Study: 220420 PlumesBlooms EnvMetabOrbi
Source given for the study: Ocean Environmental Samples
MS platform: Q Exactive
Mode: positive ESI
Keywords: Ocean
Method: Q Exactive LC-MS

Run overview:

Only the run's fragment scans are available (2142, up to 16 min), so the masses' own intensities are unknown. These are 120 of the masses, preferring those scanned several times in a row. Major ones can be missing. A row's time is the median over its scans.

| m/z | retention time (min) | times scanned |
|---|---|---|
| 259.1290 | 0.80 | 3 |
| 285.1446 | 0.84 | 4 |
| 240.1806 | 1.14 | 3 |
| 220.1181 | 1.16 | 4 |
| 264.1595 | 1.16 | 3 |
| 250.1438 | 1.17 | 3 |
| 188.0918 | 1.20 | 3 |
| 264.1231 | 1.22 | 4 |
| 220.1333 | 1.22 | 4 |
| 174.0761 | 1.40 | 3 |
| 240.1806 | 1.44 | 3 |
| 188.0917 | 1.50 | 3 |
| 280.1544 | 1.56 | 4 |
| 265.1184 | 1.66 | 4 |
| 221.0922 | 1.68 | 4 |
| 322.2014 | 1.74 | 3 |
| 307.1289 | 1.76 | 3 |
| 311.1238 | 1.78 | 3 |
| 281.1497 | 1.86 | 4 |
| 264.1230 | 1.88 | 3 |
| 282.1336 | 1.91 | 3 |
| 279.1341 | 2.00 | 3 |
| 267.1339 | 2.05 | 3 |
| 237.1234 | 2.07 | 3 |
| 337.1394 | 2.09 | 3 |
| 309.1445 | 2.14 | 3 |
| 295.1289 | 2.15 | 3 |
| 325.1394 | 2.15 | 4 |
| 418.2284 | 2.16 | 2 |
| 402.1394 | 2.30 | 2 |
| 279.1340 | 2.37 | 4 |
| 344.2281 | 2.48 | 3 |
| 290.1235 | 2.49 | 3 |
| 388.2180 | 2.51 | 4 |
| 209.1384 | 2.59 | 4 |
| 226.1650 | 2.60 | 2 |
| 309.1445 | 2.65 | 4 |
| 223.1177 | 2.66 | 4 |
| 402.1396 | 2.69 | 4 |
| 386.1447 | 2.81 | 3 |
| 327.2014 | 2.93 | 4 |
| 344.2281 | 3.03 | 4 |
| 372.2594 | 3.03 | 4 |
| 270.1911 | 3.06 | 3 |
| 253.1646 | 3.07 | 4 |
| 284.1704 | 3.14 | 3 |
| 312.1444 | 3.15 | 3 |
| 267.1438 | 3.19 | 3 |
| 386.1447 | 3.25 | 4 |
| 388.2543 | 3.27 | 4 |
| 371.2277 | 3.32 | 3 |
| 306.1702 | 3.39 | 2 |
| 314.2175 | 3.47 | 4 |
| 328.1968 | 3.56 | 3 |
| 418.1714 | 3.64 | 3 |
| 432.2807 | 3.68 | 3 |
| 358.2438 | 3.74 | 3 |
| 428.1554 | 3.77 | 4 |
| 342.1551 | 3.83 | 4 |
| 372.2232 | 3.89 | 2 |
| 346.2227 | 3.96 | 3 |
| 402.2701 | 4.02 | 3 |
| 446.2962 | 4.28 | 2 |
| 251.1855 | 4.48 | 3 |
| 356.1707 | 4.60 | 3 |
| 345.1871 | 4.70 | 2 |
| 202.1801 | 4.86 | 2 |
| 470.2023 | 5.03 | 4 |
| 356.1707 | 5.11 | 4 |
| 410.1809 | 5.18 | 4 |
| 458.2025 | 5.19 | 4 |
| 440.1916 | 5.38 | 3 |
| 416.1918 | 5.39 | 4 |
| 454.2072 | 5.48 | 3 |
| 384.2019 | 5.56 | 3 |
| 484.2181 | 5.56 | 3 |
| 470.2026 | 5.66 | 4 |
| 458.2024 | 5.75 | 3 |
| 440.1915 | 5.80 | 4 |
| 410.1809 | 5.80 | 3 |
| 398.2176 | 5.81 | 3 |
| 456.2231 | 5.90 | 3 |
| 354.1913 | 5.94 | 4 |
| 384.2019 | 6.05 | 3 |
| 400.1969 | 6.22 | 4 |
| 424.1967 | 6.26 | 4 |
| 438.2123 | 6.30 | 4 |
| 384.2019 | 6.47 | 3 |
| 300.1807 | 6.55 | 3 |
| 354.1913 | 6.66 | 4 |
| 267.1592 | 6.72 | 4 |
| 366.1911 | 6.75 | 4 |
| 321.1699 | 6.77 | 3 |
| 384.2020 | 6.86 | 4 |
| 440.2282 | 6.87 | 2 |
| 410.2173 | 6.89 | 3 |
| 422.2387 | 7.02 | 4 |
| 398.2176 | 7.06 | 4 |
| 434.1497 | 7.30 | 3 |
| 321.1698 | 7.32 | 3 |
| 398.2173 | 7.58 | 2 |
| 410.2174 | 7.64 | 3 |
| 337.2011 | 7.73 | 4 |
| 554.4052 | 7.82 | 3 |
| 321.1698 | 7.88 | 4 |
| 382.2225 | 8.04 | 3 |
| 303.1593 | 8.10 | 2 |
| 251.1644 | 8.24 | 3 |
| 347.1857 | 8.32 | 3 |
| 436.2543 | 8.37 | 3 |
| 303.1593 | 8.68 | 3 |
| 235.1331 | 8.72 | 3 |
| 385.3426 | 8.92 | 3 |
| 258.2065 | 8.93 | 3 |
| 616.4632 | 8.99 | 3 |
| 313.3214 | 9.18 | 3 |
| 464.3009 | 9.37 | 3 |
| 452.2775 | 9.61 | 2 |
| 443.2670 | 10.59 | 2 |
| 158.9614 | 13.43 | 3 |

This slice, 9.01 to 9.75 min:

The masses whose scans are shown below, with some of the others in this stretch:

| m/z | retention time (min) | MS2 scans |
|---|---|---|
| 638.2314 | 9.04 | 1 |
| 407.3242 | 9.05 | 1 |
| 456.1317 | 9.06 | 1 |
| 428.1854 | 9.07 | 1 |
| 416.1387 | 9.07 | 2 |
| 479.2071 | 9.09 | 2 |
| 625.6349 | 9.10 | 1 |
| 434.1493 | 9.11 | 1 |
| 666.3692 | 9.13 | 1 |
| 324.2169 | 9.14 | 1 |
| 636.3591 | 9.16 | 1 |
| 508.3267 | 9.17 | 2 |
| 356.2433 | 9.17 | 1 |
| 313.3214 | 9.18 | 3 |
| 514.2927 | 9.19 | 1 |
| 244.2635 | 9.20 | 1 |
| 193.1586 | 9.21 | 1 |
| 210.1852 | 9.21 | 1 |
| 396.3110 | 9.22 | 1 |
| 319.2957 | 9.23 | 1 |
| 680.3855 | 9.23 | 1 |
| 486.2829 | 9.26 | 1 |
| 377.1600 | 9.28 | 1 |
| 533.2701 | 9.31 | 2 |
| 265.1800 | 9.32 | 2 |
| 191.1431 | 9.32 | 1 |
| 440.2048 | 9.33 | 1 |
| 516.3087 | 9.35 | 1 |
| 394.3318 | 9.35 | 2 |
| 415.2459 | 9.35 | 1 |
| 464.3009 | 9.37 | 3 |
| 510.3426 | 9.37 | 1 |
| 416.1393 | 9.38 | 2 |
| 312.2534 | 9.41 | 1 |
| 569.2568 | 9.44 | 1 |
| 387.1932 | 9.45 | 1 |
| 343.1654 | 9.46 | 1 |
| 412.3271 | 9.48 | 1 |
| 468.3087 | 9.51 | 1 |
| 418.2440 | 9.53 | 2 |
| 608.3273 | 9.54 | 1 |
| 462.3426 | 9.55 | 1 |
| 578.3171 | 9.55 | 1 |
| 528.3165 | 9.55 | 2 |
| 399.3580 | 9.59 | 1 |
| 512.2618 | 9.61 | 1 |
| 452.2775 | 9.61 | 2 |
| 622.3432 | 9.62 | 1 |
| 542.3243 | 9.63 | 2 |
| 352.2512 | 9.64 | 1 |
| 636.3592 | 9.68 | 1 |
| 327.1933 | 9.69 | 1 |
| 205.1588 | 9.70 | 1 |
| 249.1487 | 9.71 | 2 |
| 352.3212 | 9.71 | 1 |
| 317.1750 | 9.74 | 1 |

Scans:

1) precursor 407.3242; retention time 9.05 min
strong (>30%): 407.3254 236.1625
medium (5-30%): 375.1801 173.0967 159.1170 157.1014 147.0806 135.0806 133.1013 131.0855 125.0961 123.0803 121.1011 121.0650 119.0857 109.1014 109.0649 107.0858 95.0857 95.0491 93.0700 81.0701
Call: C22H44N2NaO3+; most likely C22H44N2O3 as [M+Na]+. No structure assigned. Another ion of the same compound would help confirm this.
Peak formulas, by exact mass:
  81.0701 = C6H9+
  93.0700 = C7H9+
  95.0491 = C6H7O+
  95.0857 = C7H11+
  107.0858 = C8H11+
  109.0649 = C7H9O+
  109.1014 = C8H13+
  119.0857 = C9H11+
  121.0650 = C8H9O+
  121.1011 = C9H13+
  123.0803 = C8H11O+
  125.0961 = C8H13O+
  131.0855 = C10H11+
  133.1013 = C10H13+
  135.0806 = C9H11O+
  147.0806 = C10H11O+
  157.1014 = C12H13+
  159.1170 = C12H15+
  173.0967 = C12H13O+
  236.1625 = C12H23NNaO2+
  407.3254 = C22H44N2NaO3+ precursor

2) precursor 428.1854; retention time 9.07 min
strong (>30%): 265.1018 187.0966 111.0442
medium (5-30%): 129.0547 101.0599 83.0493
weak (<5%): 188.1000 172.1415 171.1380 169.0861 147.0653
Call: Formula candidates: C27H26NO4+, score 0.69. The first would be C27H25NO4 as [M+H]+. Under C27H26NO4+: fragment formulas: 265.1018 C21H13+, 187.0966 C9H15O4+, 169.0861 C9H13O3+, 147.0653 C6H11O4+, 129.0547 C6H9O3+, 111.0442 C6H7O2+, 101.0599 C5H9O2+, 83.0493 C5H7O+. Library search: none.

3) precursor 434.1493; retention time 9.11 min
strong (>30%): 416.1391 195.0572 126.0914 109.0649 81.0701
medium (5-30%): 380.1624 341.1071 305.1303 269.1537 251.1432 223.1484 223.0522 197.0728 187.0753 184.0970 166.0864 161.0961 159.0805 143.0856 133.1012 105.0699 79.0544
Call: C20H30Cl2NO5+; most likely C20H29Cl2NO5 as [M+H]+. No structure assigned.
Peak formulas, by exact mass:
  79.0544 = C6H7+
  81.0701 = C6H9+
  105.0699 = C8H9+
  109.0649 = C7H9O+
  126.0914 = C7H12NO+
  133.1012 = C10H13+
  143.0856 = C11H11+
  159.0805 = C11H11O+
  161.0961 = C11H13O+
  166.0864 = C9H12NO2+
  184.0970 = C9H14NO3+
  187.0753 = C12H11O2+
  195.0572 = C11H12ClO+
  197.0728 = C11H14ClO+
  223.0522 = C12H12ClO2+
  223.1484 = C17H19+
  251.1432 = C18H19O+
  269.1537 = C18H21O2+
  305.1303 = C18H22ClO2+
  341.1071 = C18H23Cl2O2+
  380.1624 = C20H27ClNO4+
  416.1391 = C20H28Cl2NO4+

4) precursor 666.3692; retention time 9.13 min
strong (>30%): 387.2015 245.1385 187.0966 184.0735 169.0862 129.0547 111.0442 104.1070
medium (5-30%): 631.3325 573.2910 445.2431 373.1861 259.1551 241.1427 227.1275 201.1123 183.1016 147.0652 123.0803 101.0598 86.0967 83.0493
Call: Precursor loses H2O + NH3 to 631.3325. Formula candidates: C31H56NO14+, score 0.81. Under C31H56NO14+: peaks explained: 631.3325 C31H51O13+, 573.2910 C28H45O12+, 445.2431 C22H37O9+, 387.2015 C19H31O8+, 373.1861 C18H29O8+, 259.1551 C13H23O5+, 245.1385 C12H21O5+, 241.1427 C13H21O4+, 227.1275 C12H19O4+, 201.1123 C10H17O4+, 187.0966 C9H15O4+, 183.1016 C10H15O3+, 169.0862 C9H13O3+, 147.0652 C6H11O4+, 129.0547 C6H9O3+, 123.0803 C8H11O+, 111.0442 C6H7O2+, 101.0598 C5H9O2+, 83.0493 C5H7O+. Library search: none.

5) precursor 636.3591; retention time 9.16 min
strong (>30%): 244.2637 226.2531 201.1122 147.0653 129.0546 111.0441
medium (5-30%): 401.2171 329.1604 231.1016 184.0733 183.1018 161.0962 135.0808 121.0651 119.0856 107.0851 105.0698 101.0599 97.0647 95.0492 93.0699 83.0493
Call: The ion is C30H54NO13+.
Peak formulas, by exact mass:
  83.0493 = C5H7O+
  93.0699 = C7H9+
  95.0492 = C6H7O+
  97.0647 = C6H9O+
  101.0599 = C5H9O2+
  105.0698 = C8H9+
  107.0851 = C8H11+
  111.0441 = C6H7O2+
  119.0856 = C9H11+
  121.0651 = C8H9O+
  129.0546 = C6H9O3+
  135.0808 = C9H11O+
  147.0653 = C6H11O4+
  161.0962 = C11H13O+
  183.1018 = C10H15O3+
  201.1122 = C10H17O4+
  226.2531 = C15H32N+
  231.1016 = C14H15O3+
  244.2637 = C15H34NO+
  329.1604 = C16H25O7+
  401.2171 = C20H33O8+

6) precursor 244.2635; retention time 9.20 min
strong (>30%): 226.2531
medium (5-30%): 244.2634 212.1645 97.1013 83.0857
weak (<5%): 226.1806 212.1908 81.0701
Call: C15H34NO+; most likely C15H33NO as [M+H]+. No structure assigned.
Peak formulas, by exact mass:
  83.0857 = C6H11+
  97.1013 = C7H13+
  226.2531 = C15H32N+
  244.2634 = C15H34NO+ precursor

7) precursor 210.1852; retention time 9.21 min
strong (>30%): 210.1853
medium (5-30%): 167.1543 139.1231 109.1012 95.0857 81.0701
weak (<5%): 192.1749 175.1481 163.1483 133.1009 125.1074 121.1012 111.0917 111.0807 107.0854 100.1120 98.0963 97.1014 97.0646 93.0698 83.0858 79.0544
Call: The ion is C13H24NO+.
Peak formulas, by exact mass:
  79.0544 = C6H7+
  81.0701 = C6H9+
  83.0858 = C6H11+
  93.0698 = C7H9+
  95.0857 = C7H11+
  97.0646 = C6H9O+
  97.1014 = C7H13+
  98.0963 = C6H12N+
  100.1120 = C6H14N+
  107.0854 = C8H11+
  109.1012 = C8H13+
  111.0807 = C7H11O+
  121.1012 = C9H13+
  133.1009 = C10H13+
  163.1483 = C12H19+
  175.1481 = C13H19+
  192.1749 = C13H22N+
  210.1853 = C13H24NO+ precursor

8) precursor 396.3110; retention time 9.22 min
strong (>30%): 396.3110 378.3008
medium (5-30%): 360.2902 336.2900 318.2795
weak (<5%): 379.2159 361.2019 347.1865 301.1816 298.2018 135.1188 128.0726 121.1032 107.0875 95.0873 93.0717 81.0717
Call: The ion is C23H42NO4+.
Peak formulas, by exact mass:
  298.2018 = C16H28NO4+
  318.2795 = C21H36NO+
  336.2900 = C21H38NO2+
  360.2902 = C23H38NO2+
  378.3008 = C23H40NO3+
  396.3110 = C23H42NO4+ precursor

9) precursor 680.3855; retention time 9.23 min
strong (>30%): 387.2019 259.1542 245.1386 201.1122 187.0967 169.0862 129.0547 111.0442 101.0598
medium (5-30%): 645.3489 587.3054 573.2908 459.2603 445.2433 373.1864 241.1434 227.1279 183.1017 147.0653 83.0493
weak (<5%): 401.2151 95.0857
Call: C32H58NO14+; most likely C32H54O14 as [M+NH4]+. No structure assigned.
Peak formulas, by exact mass:
  83.0493 = C5H7O+
  95.0857 = C7H11+
  101.0598 = C5H9O2+
  111.0442 = C6H7O2+
  129.0547 = C6H9O3+
  147.0653 = C6H11O4+
  169.0862 = C9H13O3+
  183.1017 = C10H15O3+
  187.0967 = C9H15O4+
  201.1122 = C10H17O4+
  227.1279 = C12H19O4+
  241.1434 = C13H21O4+
  245.1386 = C12H21O5+
  259.1542 = C13H23O5+
  373.1864 = C18H29O8+
  387.2019 = C19H31O8+
  445.2433 = C22H37O9+
  459.2603 = C23H39O9+
  587.3054 = C29H47O12+
  645.3489 = C32H53O13+

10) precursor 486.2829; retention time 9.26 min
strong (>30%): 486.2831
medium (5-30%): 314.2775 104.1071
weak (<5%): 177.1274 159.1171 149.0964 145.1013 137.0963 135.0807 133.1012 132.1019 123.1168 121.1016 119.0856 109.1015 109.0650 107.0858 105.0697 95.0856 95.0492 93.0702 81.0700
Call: C26H41NNaO6+; most likely C26H41NO6 as [M+Na]+. No structure assigned. Another ion of the same compound would help confirm this.
Peak formulas, by exact mass:
  81.0700 = C6H9+
  93.0702 = C7H9+
  95.0492 = C6H7O+
  95.0856 = C7H11+
  104.1071 = C5H14NO+
  105.0697 = C8H9+
  107.0858 = C8H11+
  109.0650 = C7H9O+
  109.1015 = C8H13+
  119.0856 = C9H11+
  121.1016 = C9H13+
  123.1168 = C9H15+
  132.1019 = C6H14NO2+
  133.1012 = C10H13+
  135.0807 = C9H11O+
  137.0963 = C9H13O+
  145.1013 = C11H13+
  149.0964 = C10H13O+
  159.1171 = C12H15+
  177.1274 = C12H17O+
  486.2831 = C26H41NNaO6+ precursor

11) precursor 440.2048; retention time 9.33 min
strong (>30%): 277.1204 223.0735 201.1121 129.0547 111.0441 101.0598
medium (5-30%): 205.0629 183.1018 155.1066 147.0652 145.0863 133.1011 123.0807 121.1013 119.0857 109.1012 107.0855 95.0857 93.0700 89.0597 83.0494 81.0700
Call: Fragments with one fitting formula: 155.1066 C9H15O2+, 147.0652 C6H11O4+, 145.0863 C7H13O3+, 133.1011 C10H13+, 129.0547 C6H9O3+, 123.0807 C8H11O+, 121.1013 C9H13+, 119.0857 C9H11+, 111.0441 C6H7O2+, 109.1012 C8H13+, 107.0855 C8H11+, 101.0598 C5H9O2+, 95.0857 C7H11+, 93.0700 C7H9+, 89.0597 C4H9O2+, 83.0494 C5H7O+, 81.0700 C6H9+. Formula candidates: C18H35NO9P+, score 0.21; C23H31NNaO6+, score 0.09. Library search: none.

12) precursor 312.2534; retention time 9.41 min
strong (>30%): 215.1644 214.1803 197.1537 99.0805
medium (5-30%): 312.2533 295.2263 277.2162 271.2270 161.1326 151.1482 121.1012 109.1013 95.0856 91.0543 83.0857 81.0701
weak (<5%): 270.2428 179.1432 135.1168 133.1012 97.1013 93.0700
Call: The ion is C18H34NO3+.
Peak formulas, by exact mass:
  81.0701 = C6H9+
  83.0857 = C6H11+
  91.0543 = C7H7+
  95.0856 = C7H11+
  99.0805 = C6H11O+
  109.1013 = C8H13+
  121.1012 = C9H13+
  133.1012 = C10H13+
  151.1482 = C11H19+
  161.1326 = C12H17+
  197.1537 = C12H21O2+
  214.1803 = C12H24NO2+
  215.1644 = C12H23O3+
  270.2428 = C16H32NO2+
  271.2270 = C16H31O3+
  277.2162 = C18H29O2+
  295.2263 = C18H31O3+
  312.2533 = C18H34NO3+ precursor

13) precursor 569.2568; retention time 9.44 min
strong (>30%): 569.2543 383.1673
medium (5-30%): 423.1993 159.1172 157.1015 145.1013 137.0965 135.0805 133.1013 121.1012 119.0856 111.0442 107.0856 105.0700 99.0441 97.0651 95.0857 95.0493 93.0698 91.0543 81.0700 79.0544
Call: C26H42NaO12+; most likely C26H42O12 as [M+Na]+. No structure assigned. Class: Carboxylic acids and derivatives. Another ion of the same compound would help confirm this.
Peak formulas, by exact mass:
  79.0544 = C6H7+
  81.0700 = C6H9+
  91.0543 = C7H7+
  93.0698 = C7H9+
  95.0493 = C6H7O+
  95.0857 = C7H11+
  97.0651 = C6H9O+
  99.0441 = C5H7O2+
  105.0700 = C8H9+
  107.0856 = C8H11+
  111.0442 = C6H7O2+
  119.0856 = C9H11+
  121.1012 = C9H13+
  133.1013 = C10H13+
  135.0805 = C9H11O+
  137.0965 = C9H13O+
  145.1013 = C11H13+
  157.1015 = C12H13+
  159.1172 = C12H15+
  383.1673 = C17H28NaO8+
  423.1993 = C20H32NaO8+
  569.2543 = C26H42NaO12+ precursor

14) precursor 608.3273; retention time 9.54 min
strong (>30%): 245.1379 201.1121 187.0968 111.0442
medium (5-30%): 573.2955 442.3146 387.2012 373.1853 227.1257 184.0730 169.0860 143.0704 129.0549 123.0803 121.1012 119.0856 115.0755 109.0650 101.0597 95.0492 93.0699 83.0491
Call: C28H50NO13+; most likely C28H46O13 as [M+NH4]+. No structure assigned.
Peak formulas, by exact mass:
  83.0491 = C5H7O+
  93.0699 = C7H9+
  95.0492 = C6H7O+
  101.0597 = C5H9O2+
  109.0650 = C7H9O+
  111.0442 = C6H7O2+
  115.0755 = C6H11O2+
  119.0856 = C9H11+
  121.1012 = C9H13+
  123.0803 = C8H11O+
  129.0549 = C6H9O3+
  143.0704 = C7H11O3+
  169.0860 = C9H13O3+
  187.0968 = C9H15O4+
  201.1121 = C10H17O4+
  245.1379 = C12H21O5+
  373.1853 = C18H29O8+
  387.2012 = C19H31O8+

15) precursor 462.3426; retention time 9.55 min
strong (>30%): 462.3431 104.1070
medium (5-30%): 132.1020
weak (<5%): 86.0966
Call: The ion is C24H48NO7+.
Peak formulas, by exact mass:
  104.1070 = C5H14NO+
  132.1020 = C6H14NO2+
  462.3431 = C24H48NO7+ precursor

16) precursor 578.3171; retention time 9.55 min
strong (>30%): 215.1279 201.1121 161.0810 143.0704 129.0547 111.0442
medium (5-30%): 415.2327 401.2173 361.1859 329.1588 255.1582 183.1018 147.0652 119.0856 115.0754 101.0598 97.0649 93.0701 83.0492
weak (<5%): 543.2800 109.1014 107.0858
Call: C27H48NO12+; most likely C27H44O12 as [M+NH4]+. No structure assigned. Class: Carboxylic acids and derivatives.
Peak formulas, by exact mass:
  83.0492 = C5H7O+
  93.0701 = C7H9+
  97.0649 = C6H9O+
  101.0598 = C5H9O2+
  107.0858 = C8H11+
  109.1014 = C8H13+
  111.0442 = C6H7O2+
  115.0754 = C6H11O2+
  119.0856 = C9H11+
  129.0547 = C6H9O3+
  143.0704 = C7H11O3+
  147.0652 = C6H11O4+
  161.0810 = C7H13O4+
  183.1018 = C10H15O3+
  201.1121 = C10H17O4+
  215.1279 = C11H19O4+
  361.1859 = C17H29O8+
  401.2173 = C20H33O8+
  415.2327 = C21H35O8+
  543.2800 = C27H43O11+
Possible structures for C27H44O12 [M+NH4]+ (probability):
  0.15 COC(=O)CCCCC(=O)OCCCCOC(=O)CCCCC(=O)OCCCCOC(=O)CCCCC(=O)O (in silico)
  0.85 not listed

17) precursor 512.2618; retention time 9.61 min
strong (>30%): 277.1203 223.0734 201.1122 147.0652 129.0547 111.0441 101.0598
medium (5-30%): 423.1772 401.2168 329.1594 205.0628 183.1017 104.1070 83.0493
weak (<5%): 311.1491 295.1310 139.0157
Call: Fragments with one fitting formula: 147.0652 C6H11O4+, 129.0547 C6H9O3+, 111.0441 C6H7O2+, 104.1070 C5H14NO+, 101.0598 C5H9O2+, 83.0493 C5H7O+. Formula candidates: C22H43NO10P+, score 0.42; C27H39NNaO7+, score 0.11. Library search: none.

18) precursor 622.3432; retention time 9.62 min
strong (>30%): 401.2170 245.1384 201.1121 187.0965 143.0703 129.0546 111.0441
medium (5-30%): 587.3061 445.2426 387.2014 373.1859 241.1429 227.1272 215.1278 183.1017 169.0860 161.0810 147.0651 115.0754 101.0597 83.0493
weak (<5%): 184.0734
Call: C29H52NO13+; most likely C29H48O13 as [M+NH4]+. No structure assigned.
Peak formulas, by exact mass:
  83.0493 = C5H7O+
  101.0597 = C5H9O2+
  111.0441 = C6H7O2+
  115.0754 = C6H11O2+
  129.0546 = C6H9O3+
  143.0703 = C7H11O3+
  147.0651 = C6H11O4+
  161.0810 = C7H13O4+
  169.0860 = C9H13O3+
  183.1017 = C10H15O3+
  187.0965 = C9H15O4+
  201.1121 = C10H17O4+
  215.1278 = C11H19O4+
  227.1272 = C12H19O4+
  241.1429 = C13H21O4+
  245.1384 = C12H21O5+
  373.1859 = C18H29O8+
  387.2014 = C19H31O8+
  401.2170 = C20H33O8+
  445.2426 = C22H37O9+
  587.3061 = C29H47O12+

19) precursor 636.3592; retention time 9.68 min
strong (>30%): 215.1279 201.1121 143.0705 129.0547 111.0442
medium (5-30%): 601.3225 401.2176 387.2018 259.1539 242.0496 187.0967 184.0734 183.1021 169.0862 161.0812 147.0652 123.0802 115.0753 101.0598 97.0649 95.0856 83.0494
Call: C30H54NO13+; most likely C30H50O13 as [M+NH4]+. No structure assigned.
Peak formulas, by exact mass:
  83.0494 = C5H7O+
  95.0856 = C7H11+
  97.0649 = C6H9O+
  101.0598 = C5H9O2+
  111.0442 = C6H7O2+
  115.0753 = C6H11O2+
  123.0802 = C8H11O+
  129.0547 = C6H9O3+
  143.0705 = C7H11O3+
  147.0652 = C6H11O4+
  161.0812 = C7H13O4+
  169.0862 = C9H13O3+
  183.1021 = C10H15O3+
  187.0967 = C9H15O4+
  201.1121 = C10H17O4+
  215.1279 = C11H19O4+
  259.1539 = C13H23O5+
  387.2018 = C19H31O8+
  401.2176 = C20H33O8+
  601.3225 = C30H49O12+

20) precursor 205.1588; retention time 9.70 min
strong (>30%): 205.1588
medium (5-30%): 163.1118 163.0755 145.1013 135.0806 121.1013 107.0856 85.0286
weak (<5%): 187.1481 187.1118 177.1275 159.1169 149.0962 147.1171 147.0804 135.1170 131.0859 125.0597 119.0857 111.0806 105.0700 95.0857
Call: The ion is C14H21O+.
Peak formulas, by exact mass:
  95.0857 = C7H11+
  105.0700 = C8H9+
  107.0856 = C8H11+
  111.0806 = C7H11O+
  119.0857 = C9H11+
  121.1013 = C9H13+
  131.0859 = C10H11+
  135.0806 = C9H11O+
  135.1170 = C10H15+
  145.1013 = C11H13+
  147.0804 = C10H11O+
  147.1171 = C11H15+
  149.0962 = C10H13O+
  159.1169 = C12H15+
  163.1118 = C11H15O+
  177.1275 = C12H17O+
  187.1481 = C14H19+
  205.1588 = C14H21O+ precursor

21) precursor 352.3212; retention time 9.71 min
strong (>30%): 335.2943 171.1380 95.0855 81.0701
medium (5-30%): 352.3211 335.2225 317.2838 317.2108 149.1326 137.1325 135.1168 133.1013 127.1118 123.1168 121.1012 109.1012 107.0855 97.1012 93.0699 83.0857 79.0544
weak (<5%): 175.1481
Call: The ion is C22H42NO2+.
Peak formulas, by exact mass:
  79.0544 = C6H7+
  81.0701 = C6H9+
  83.0857 = C6H11+
  93.0699 = C7H9+
  95.0855 = C7H11+
  97.1012 = C7H13+
  107.0855 = C8H11+
  109.1012 = C8H13+
  121.1012 = C9H13+
  123.1168 = C9H15+
  127.1118 = C8H15O+
  133.1013 = C10H13+
  135.1168 = C10H15+
  137.1325 = C10H17+
  149.1326 = C11H17+
  171.1380 = C10H19O2+
  175.1481 = C13H19+
  317.2838 = C22H37O+
  335.2943 = C22H39O2+
  352.3211 = C22H42NO2+ precursor

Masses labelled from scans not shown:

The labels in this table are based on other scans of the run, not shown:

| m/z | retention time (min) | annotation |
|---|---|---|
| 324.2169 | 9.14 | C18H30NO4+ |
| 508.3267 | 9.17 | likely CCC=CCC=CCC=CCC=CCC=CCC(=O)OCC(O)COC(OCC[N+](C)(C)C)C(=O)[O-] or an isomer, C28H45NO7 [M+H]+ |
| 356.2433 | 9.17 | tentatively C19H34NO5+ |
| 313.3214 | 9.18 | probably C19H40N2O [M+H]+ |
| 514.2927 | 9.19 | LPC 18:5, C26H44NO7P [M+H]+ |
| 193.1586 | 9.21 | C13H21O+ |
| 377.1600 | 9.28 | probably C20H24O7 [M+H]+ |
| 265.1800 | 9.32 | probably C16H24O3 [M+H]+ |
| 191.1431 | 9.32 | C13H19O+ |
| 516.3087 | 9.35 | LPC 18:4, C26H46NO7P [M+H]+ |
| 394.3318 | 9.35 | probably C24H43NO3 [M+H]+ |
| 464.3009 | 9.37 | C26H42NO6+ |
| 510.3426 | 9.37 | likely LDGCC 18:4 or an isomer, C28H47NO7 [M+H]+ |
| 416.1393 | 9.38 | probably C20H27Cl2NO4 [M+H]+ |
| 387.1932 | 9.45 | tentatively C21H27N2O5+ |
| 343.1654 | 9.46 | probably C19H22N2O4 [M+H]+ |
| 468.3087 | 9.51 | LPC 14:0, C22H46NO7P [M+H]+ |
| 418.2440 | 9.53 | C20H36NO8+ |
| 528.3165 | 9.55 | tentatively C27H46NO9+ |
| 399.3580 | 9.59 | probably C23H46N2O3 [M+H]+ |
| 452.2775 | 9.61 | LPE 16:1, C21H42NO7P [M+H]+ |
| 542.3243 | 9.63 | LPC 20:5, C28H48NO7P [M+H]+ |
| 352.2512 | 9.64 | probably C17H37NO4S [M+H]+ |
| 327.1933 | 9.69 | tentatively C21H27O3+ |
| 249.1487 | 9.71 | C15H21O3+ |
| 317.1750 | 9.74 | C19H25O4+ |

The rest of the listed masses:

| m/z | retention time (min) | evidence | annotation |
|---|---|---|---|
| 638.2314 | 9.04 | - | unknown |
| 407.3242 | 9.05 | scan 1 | probably C22H44N2O3 [M+Na]+ |
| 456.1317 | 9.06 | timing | probably [M+Na]+ of the molecule that gives 434.1493 (C20H29Cl2NO5) |
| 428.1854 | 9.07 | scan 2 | unknown |
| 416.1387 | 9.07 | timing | probably [M+H-H2O]+ of the molecule that gives 434.1493 (C20H29Cl2NO5) |
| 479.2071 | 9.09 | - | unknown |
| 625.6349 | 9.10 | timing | probably [2M+H]+ of the molecule that gives 313.3214 (C19H40N2O) |
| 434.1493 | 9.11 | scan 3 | probably C20H29Cl2NO5 [M+H]+ |
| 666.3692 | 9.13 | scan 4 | unknown |
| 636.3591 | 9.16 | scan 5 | C30H54NO13+ |
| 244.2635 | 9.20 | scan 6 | probably C15H33NO [M+H]+ |
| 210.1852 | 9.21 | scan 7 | C13H24NO+ |
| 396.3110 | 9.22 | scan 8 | C23H42NO4+ |
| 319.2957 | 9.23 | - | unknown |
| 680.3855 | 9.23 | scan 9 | probably C32H54O14 [M+NH4]+ |
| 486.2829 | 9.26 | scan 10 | probably C26H41NO6 [M+Na]+ |
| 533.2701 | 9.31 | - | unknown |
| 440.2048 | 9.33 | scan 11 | unknown |
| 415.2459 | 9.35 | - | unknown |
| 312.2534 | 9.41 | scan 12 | C18H34NO3+ |
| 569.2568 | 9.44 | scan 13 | probably C26H42O12 [M+Na]+ |
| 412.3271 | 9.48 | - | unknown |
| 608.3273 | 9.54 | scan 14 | probably C28H46O13 [M+NH4]+ |
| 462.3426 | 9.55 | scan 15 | C24H48NO7+ |
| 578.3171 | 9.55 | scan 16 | probably C27H44O12 [M+NH4]+ |
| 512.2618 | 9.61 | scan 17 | unknown |
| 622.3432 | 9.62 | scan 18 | probably C29H48O13 [M+NH4]+ |
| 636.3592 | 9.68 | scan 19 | probably C30H50O13 [M+NH4]+ |
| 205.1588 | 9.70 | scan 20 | C14H21O+ |
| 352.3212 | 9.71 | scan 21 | C22H42NO2+ |

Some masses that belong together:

- At 9.11 min, 3 masses probably come from one molecule, C20H29Cl2NO5: 434.1493 [M+H]+, 456.1317 [M+Na]+ and 416.1387 [M+H-H2O]+.
- At 9.18 min, 2 masses probably come from one molecule, C19H40N2O: 313.3214 [M+H]+ and 625.6349 [2M+H]+.